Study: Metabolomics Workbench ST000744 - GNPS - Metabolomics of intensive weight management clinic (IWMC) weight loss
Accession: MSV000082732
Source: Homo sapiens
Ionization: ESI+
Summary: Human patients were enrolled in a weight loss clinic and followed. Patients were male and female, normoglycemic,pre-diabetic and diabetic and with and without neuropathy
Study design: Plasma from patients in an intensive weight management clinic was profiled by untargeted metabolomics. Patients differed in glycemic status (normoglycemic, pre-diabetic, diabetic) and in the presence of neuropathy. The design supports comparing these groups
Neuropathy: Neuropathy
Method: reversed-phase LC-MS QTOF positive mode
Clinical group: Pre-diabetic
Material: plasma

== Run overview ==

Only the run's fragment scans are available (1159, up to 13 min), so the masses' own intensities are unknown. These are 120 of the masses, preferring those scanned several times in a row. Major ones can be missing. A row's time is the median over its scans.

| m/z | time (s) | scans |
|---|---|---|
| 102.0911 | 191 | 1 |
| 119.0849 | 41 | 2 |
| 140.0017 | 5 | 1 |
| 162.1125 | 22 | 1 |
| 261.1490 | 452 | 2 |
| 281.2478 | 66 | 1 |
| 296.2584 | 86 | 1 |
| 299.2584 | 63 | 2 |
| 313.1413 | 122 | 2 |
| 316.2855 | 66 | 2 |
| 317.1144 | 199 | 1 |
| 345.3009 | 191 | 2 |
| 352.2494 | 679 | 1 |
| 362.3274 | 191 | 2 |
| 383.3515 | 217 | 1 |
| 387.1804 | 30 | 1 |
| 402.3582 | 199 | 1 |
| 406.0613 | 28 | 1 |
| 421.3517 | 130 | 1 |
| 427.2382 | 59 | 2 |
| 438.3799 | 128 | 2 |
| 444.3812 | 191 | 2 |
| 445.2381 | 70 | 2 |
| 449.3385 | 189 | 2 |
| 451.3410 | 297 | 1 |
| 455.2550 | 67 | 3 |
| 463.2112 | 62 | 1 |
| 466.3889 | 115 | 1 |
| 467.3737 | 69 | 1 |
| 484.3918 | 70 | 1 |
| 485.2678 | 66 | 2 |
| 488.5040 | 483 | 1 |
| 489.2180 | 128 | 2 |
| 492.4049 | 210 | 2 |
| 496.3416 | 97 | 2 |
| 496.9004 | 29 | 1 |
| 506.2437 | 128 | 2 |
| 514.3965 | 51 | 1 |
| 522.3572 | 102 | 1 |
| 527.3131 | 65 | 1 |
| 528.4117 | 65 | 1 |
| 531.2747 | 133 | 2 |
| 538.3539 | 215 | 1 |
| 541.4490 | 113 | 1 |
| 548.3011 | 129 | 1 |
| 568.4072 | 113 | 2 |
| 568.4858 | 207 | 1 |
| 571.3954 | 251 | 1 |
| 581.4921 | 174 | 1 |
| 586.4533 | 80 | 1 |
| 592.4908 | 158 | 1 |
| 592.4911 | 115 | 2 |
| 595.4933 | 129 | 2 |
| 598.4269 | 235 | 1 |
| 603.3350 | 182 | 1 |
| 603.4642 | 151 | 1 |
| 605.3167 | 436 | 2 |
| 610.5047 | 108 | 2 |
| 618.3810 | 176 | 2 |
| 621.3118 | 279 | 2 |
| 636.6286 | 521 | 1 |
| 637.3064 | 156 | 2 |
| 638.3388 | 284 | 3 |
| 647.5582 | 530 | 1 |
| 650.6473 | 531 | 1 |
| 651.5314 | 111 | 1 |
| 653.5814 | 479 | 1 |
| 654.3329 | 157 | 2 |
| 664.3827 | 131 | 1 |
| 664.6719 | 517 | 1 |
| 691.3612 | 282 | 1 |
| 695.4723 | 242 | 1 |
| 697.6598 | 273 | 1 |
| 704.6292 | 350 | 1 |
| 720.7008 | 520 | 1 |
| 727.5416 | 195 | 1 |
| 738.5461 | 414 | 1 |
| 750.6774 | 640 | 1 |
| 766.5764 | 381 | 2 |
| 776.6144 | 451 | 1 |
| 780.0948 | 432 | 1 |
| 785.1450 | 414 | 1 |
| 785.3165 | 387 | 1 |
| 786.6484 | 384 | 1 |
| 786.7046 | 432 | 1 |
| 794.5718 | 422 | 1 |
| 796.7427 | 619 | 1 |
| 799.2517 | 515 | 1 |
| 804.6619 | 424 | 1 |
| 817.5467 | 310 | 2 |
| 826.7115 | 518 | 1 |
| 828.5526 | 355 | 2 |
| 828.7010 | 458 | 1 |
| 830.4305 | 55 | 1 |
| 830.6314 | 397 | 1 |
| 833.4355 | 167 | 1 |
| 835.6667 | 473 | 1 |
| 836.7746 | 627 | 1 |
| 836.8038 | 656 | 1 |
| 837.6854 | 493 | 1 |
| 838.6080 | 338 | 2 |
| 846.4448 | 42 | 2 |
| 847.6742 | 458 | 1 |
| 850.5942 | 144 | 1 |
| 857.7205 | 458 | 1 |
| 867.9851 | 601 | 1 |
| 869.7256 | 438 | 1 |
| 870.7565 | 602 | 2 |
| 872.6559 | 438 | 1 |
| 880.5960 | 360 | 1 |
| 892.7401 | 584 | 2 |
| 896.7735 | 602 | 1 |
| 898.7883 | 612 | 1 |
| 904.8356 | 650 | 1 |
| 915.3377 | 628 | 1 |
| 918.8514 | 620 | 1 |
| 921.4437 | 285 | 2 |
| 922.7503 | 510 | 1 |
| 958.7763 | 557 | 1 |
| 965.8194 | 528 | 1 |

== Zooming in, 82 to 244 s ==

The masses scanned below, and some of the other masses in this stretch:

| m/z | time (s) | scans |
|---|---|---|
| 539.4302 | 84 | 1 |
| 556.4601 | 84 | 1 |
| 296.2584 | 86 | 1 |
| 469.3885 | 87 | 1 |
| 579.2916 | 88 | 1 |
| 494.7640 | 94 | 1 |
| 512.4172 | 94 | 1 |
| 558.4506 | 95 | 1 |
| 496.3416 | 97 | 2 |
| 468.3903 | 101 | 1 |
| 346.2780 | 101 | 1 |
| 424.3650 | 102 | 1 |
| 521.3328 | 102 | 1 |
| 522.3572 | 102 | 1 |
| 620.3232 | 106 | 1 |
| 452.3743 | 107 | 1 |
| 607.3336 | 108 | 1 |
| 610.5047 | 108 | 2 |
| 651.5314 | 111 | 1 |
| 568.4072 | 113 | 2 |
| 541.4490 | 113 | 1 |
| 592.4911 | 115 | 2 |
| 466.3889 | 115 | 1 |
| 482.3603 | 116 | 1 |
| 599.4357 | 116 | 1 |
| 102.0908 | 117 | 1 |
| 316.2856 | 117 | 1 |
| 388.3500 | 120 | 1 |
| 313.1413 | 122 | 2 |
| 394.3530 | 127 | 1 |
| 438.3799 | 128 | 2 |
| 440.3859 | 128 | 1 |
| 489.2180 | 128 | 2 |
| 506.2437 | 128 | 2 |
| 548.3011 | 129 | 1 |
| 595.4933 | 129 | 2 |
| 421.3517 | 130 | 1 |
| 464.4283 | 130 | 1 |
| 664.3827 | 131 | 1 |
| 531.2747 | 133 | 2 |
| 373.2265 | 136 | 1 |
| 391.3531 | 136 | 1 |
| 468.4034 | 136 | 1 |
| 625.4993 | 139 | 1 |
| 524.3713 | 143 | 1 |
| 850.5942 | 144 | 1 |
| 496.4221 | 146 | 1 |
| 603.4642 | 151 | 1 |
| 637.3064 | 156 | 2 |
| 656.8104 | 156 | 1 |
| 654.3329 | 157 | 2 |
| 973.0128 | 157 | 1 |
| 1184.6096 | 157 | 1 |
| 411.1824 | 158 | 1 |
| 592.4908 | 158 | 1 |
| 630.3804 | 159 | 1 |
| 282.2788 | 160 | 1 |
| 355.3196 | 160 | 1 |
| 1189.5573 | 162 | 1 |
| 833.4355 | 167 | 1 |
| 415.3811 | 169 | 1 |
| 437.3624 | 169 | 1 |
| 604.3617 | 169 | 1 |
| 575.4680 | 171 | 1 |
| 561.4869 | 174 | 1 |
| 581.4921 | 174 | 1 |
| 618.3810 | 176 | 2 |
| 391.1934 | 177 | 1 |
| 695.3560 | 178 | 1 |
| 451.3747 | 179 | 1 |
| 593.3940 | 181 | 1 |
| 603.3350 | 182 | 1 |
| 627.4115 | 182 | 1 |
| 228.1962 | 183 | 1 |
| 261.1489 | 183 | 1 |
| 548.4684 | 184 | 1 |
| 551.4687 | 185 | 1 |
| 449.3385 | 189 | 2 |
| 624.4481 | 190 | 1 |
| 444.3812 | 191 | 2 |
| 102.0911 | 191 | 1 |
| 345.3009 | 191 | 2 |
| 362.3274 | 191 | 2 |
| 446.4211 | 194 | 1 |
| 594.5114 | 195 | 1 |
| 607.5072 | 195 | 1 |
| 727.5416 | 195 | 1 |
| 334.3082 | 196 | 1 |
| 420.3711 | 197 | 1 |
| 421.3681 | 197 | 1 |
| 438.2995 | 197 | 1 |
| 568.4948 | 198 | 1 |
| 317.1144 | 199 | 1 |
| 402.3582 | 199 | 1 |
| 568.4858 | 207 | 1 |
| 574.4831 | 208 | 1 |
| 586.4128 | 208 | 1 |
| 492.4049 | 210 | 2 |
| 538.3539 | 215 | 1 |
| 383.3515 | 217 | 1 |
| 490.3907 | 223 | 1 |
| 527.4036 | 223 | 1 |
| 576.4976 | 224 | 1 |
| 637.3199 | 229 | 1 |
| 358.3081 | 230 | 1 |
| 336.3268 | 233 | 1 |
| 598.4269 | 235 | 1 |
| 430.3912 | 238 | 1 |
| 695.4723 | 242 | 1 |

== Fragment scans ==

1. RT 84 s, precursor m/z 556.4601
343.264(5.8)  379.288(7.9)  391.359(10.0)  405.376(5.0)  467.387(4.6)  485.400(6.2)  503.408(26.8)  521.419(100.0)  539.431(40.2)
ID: Ion formula probably C32H62NO6+.
Peaks:
- 391.359 C26H47O2+
- 467.387 C32H51O2+
- 485.400 C32H53O3+
- 503.408 C32H55O4+
- 521.419 C32H57O5+
- 539.431 C32H59O6+
Ranked candidates for C32H58O6 [M+NH4]+:
- 13,20-dioxodotriacontanedioic acid, O=C(O)CCCCCCCCCCCC(=O)CCCCCCC(=O)CCCCCCCCCCCC(=O)O (34%)
- other (66%)

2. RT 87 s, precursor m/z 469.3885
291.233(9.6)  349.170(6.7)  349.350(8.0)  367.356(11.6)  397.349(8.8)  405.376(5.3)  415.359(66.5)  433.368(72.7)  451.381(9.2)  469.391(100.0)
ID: Ranked ion formulas (unconfirmed): C28H53O5+, score 0.86. If right, neutral C28H52O5, [M+H]+. Under C28H53O5+: fragments: 433.368 C28H49O3+, 415.359 C28H47O2+, 367.356 C24H47O2+. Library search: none.

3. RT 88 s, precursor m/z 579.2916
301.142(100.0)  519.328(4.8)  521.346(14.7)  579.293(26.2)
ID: The ion is C32H44NaO8+. A better scan would help confirm this.

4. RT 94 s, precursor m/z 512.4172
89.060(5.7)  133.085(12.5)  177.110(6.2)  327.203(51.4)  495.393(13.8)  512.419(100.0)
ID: Ion formula probably C26H58NO8+. This spectrum alone may not be enough to confirm it.

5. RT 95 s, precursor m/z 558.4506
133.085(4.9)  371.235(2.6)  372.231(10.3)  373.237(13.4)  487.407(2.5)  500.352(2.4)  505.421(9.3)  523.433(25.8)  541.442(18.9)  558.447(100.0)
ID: Ion formula probably C28H62NO9+. What was isolated is the M+2 isotope of that ion.

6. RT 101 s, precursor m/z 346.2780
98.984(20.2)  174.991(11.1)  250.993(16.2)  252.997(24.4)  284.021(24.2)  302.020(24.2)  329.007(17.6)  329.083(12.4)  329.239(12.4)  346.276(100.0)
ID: No confident formula. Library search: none.

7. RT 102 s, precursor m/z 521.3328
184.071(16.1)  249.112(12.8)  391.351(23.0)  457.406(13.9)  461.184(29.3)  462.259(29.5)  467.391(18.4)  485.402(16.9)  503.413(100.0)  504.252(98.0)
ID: Mass differences fit C3H9N to 462.259. No confident formula. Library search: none.

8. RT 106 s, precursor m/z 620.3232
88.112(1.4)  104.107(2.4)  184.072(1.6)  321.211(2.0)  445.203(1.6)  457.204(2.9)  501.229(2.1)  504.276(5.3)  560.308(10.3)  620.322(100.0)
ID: By mass alone: 104.107 C5H14NO+, 88.112 C5H14N+. No confident formula. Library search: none.

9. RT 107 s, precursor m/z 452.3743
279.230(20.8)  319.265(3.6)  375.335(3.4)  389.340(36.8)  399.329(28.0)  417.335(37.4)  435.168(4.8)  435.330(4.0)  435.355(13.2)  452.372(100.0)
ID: Mass differences fit H2O + NH3 to 417.335. No confident formula. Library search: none.

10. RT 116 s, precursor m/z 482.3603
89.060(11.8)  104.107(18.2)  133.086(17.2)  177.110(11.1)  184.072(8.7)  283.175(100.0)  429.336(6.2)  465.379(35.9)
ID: By mass alone: 104.107 C5H14NO+, 89.060 C4H9O2+. No confident formula. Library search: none.

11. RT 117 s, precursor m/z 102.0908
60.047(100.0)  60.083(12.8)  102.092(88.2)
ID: Ion formula probably C5H12NO+.

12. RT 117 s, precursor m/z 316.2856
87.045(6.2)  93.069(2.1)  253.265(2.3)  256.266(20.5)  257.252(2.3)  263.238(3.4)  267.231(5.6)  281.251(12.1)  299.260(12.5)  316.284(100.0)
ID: By mass alone: 93.069 C7H9+. No confident formula. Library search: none.

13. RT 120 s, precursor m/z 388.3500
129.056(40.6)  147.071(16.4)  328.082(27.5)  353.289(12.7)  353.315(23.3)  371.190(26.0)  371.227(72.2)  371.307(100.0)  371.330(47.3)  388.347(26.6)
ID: No confident formula. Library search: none.

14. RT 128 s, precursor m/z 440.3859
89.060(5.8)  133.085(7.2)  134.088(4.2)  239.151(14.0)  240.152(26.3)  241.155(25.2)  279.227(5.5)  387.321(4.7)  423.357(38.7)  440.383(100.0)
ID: Mass differences fit NH3 to 423.357. By mass alone: 89.060 C4H9O2+. No confident formula. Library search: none.

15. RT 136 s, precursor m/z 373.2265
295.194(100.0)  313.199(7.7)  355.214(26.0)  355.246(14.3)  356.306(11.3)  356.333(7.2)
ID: Mass differences fit H2O to 355.214. Ranked ion formulas (unconfirmed): C18H34N2O4P+, score 0.14. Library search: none.

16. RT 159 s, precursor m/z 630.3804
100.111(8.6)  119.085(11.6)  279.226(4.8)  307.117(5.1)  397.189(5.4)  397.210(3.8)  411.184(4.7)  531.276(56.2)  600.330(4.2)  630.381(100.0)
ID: By mass alone: 119.085 C9H11+, 100.111 C6H14N+. No confident formula. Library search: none.

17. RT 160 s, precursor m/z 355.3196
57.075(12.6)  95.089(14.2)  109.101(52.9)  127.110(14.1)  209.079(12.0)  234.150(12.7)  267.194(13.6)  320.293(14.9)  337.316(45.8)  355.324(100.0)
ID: By mass alone: 109.101 C8H13+. No confident formula. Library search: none.

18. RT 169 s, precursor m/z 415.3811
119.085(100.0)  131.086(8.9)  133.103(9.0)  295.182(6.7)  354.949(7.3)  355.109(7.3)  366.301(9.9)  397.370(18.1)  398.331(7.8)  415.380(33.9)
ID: Ion formula probably C25H51O4+. A better scan would help confirm this.
Peaks:
- 119.085 C9H11+
- 131.086 C10H11+
- 415.380 C25H51O4+ precursor

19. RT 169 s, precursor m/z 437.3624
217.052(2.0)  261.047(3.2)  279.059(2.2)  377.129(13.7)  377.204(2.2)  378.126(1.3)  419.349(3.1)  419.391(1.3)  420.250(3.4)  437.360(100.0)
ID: Ion formula probably C25H50NaO4+. Another ion of the same compound would help confirm this.

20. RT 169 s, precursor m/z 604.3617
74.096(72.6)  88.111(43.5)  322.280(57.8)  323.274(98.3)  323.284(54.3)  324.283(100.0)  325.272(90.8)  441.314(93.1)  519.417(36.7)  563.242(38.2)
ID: By mass alone: 88.111 C5H14N+, 74.096 C4H12N+. No confident formula. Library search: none.

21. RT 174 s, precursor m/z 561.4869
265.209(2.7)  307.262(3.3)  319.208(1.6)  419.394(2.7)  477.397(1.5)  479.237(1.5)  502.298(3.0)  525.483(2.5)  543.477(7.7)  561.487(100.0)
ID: Ion formula probably C36H65O4+. A better scan would help confirm this.

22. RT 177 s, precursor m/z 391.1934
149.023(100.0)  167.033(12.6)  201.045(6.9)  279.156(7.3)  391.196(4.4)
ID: The ion is C25H28ClN2+. Some main peaks are unassigned, so the spectrum may be mixed.

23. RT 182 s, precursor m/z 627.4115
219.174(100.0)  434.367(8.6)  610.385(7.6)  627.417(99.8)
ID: Ranked ion formulas (unconfirmed): C35H55N4O6+, score 0.11. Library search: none.

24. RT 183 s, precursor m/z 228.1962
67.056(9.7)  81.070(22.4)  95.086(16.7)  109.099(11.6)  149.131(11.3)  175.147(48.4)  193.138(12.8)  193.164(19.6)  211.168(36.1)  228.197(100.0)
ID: The ion is C13H26NO2+.

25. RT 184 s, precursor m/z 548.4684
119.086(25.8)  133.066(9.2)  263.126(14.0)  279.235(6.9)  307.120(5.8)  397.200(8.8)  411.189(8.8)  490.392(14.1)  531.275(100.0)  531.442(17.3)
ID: Mass differences fit NH3 to 531.442. By mass alone: 119.086 C9H11+. No confident formula. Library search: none.

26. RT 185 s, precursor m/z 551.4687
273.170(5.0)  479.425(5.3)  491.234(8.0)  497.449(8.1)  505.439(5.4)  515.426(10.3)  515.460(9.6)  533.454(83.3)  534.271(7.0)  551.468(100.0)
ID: Mass differences fit H2O to 533.454. Ranked ion formulas (unconfirmed): C35H59N4O+, score 0.10. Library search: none.

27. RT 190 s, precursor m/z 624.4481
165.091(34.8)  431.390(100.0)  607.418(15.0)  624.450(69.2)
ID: Likely formula C35H58O8 ([M+NH4]+, ion C35H62NO8+).

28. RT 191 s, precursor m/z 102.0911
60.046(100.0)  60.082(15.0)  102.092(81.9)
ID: Ion formula probably C5H12NO+.

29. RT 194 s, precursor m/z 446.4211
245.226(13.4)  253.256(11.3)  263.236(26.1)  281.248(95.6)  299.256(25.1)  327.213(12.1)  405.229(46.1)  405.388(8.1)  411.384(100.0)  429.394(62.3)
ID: Likely formula C26H52O4 ([M+NH4]+, ion C26H56NO4+).

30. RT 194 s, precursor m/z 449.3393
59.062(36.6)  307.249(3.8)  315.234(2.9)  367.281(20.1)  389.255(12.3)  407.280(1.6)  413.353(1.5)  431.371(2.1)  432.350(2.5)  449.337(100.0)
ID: The ion is C26H45N2O4+. Another ion of the same compound would help confirm this.

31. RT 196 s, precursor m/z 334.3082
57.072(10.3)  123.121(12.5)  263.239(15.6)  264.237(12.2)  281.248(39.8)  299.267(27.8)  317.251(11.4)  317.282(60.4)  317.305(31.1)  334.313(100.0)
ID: No confident formula. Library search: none.

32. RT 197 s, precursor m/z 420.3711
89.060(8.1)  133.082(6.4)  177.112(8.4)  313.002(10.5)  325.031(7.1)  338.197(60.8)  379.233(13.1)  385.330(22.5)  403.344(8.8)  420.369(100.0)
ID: Mass differences fit NH3 to 403.344. By mass alone: 89.060 C4H9O2+. No confident formula. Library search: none.

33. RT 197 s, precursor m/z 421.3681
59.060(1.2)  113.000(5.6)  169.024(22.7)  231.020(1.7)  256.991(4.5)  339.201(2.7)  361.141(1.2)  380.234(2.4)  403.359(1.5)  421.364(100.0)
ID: Ion formula probably C25H50NaO3+. Another ion of the same compound would help confirm this.

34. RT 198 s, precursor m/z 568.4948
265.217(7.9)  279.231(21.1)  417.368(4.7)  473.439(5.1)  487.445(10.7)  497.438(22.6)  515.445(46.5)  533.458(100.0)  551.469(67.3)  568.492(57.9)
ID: Ion formula probably C34H66NO5+.
Peaks:
- 265.217 C17H29O2+
- 279.231 C18H31O2+
- 515.445 C34H59O3+
- 533.458 C34H61O4+
- 551.469 C34H63O5+
- 568.492 C34H66NO5+ precursor

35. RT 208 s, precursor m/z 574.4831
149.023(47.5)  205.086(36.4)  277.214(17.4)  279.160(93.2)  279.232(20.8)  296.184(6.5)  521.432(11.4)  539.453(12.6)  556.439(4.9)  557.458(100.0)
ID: Ion formula probably C36H64NO4+.
Peaks:
- 149.023 C8H5O3+
- 205.086 C12H13O3+
- 279.160 C16H23O4+
- 279.232 C18H31O2+
- 296.184 C16H26NO4+
- 521.432 C36H57O2+
- 557.458 C36H61O4+

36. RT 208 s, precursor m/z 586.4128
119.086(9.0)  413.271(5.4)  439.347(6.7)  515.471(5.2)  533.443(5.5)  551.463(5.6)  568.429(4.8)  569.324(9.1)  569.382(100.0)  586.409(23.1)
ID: Mass differences fit NH3 to 569.382. By mass alone: 119.086 C9H11+. No confident formula. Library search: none.

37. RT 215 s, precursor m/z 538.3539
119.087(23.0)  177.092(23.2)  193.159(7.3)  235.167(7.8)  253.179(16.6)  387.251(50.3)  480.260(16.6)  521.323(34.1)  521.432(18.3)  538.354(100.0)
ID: Mass differences fit NH3 to 521.323. No confident formula. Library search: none.

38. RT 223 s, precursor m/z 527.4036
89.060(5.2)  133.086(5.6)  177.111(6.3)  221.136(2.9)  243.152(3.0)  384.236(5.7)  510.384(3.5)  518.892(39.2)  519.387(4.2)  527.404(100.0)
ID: By mass alone: 133.086 C6H13O3+, 89.060 C4H9O2+. No confident formula. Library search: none.

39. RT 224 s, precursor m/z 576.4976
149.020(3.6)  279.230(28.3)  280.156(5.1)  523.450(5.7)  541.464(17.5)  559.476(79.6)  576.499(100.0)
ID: Ion formula probably C36H66NO4+. A better scan would help confirm this.

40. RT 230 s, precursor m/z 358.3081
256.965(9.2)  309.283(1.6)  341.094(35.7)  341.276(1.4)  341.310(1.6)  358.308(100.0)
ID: Ion formula probably C22H41NNaO+. Another ion of the same compound would help confirm this.

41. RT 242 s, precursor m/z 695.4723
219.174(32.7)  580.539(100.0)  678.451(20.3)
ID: Ion formula probably C40H63N4O6+.

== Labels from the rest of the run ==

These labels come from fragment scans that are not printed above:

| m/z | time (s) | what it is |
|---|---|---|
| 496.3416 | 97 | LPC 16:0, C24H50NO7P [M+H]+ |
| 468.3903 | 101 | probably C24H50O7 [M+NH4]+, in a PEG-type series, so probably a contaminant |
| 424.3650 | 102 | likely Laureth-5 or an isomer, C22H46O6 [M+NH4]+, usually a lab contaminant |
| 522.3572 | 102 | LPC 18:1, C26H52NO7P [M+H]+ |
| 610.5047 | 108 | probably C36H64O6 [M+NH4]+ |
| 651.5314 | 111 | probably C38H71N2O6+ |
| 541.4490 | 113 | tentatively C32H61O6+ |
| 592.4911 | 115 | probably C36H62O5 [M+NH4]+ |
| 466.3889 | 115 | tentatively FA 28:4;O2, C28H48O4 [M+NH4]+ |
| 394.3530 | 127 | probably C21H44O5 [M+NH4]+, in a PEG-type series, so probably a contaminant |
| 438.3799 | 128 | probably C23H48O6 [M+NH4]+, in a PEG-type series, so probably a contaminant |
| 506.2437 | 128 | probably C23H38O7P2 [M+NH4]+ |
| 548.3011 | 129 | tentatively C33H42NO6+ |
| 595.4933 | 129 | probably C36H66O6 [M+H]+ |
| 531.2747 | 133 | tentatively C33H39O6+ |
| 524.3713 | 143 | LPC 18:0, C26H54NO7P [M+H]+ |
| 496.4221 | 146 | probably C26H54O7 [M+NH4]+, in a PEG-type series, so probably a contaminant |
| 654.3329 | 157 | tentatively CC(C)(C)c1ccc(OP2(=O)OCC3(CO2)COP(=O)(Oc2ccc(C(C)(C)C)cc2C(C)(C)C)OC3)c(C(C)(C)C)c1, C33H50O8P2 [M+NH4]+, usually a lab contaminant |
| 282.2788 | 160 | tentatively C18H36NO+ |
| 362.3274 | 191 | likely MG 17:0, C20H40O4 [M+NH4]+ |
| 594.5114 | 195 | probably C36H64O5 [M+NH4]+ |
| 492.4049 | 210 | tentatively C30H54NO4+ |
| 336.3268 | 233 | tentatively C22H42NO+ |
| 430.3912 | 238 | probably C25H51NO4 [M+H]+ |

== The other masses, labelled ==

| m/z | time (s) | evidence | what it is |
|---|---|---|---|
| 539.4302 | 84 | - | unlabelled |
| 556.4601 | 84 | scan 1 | tentatively C32H62NO6+ |
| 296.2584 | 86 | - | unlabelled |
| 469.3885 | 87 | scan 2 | unlabelled |
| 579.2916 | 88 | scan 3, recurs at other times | probably C32H44NaO8+ (perhaps background, or a peak's tail) |
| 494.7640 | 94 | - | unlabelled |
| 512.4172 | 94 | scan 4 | tentatively C26H58NO8+, in a PEG-type series, so probably a contaminant |
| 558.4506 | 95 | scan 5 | perhaps an isotope peak of C28H62NO9+ |
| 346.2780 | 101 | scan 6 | unlabelled |
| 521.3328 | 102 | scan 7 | unlabelled |
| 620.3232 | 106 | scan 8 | unlabelled |
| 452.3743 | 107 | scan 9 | unlabelled |
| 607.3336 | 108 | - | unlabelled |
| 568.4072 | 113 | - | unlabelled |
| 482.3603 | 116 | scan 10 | unlabelled |
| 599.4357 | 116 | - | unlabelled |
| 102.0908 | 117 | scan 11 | tentatively C5H12NO+ |
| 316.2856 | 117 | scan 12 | unlabelled |
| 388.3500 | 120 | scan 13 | unlabelled |
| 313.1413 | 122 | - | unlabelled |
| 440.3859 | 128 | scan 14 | unlabelled |
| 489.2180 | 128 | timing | probably [M+H]+ of the molecule that gives 506.2437 (C23H38O7P2) |
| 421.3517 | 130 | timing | probably [M+H]+ of the molecule that gives 438.3799 (C23H48O6), in a PEG-type series, so probably a contaminant |
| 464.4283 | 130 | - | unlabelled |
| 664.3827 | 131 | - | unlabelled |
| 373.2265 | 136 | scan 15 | unlabelled |
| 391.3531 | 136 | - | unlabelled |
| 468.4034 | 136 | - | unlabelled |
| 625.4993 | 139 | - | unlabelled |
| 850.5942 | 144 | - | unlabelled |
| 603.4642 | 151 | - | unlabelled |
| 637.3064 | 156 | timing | probably [M+H]+ of the molecule that gives 654.3329 (C33H50O8P2), usually a lab contaminant |
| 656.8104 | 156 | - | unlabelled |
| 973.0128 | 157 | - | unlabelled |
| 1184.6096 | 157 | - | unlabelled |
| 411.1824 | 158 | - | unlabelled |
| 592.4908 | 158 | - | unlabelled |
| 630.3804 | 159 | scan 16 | unlabelled |
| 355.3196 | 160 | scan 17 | unlabelled |
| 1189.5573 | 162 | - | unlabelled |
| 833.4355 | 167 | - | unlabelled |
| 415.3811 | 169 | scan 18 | tentatively C25H51O4+ |
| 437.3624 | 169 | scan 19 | tentatively C25H50NaO4+ |
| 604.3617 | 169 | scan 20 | unlabelled |
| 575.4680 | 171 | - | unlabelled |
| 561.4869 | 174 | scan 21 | tentatively C36H65O4+ |
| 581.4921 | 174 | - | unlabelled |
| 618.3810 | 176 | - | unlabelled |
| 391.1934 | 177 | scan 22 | probably C25H28ClN2+ (the spectrum may be mixed) |
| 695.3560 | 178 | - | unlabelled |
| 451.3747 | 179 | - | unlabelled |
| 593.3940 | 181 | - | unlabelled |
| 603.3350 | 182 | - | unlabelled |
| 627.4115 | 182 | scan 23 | unlabelled |
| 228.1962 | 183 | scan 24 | probably C13H26NO2+ |
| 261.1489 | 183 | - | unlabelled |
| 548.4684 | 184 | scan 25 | unlabelled |
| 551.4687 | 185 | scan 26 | unlabelled |
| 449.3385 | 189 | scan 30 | probably C26H45N2O4+ |
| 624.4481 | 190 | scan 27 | probably C35H58O8 [M+NH4]+ |
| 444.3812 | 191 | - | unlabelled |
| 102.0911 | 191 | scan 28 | tentatively C5H12NO+ |
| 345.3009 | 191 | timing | probably [M+H]+ of the molecule that gives 362.3274 (likely MG 17:0) |
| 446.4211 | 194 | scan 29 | probably C26H52O4 [M+NH4]+ |
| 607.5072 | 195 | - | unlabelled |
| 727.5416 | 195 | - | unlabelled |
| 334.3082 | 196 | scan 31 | unlabelled |
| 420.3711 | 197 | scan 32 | unlabelled |
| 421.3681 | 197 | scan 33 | tentatively C25H50NaO3+ |
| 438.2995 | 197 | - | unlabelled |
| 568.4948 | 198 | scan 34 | tentatively C34H66NO5+ |
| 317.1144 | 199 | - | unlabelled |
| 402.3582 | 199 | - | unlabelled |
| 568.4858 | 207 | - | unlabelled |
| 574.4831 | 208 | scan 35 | tentatively C36H64NO4+ |
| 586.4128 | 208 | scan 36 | unlabelled |
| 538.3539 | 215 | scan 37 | unlabelled |
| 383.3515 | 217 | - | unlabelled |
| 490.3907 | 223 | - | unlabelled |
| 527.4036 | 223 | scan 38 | unlabelled |
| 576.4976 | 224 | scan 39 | tentatively C36H66NO4+ |
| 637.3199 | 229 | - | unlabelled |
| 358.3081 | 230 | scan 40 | tentatively C22H41NNaO+ |
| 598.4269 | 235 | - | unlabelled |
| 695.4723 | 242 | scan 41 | tentatively C40H63N4O6+ |

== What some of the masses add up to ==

- At 128 s, 2 masses probably come from one molecule, C23H48O6, in a PEG-type series, so probably a contaminant: 438.3799 [M+NH4]+ and 421.3517 [M+H]+.
- At 128 s, 2 masses probably come from one molecule, C23H38O7P2: 506.2437 [M+NH4]+ and 489.2180 [M+H]+.
- At 157 s, 2 masses probably come from one molecule, tentatively CC(C)(C)c1ccc(OP2(=O)OCC3(CO2)COP(=O)(Oc2ccc(C(C)(C)C)cc2C(C)(C)C)OC3)c(C(C)(C)C)c1 (C33H50O8P2), usually a lab contaminant: 654.3329 [M+NH4]+ and 637.3064 [M+H]+.
- At 191 s, 2 masses probably come from one molecule, likely MG 17:0 (C20H40O4): 362.3274 [M+NH4]+ and 345.3009 [M+H]+.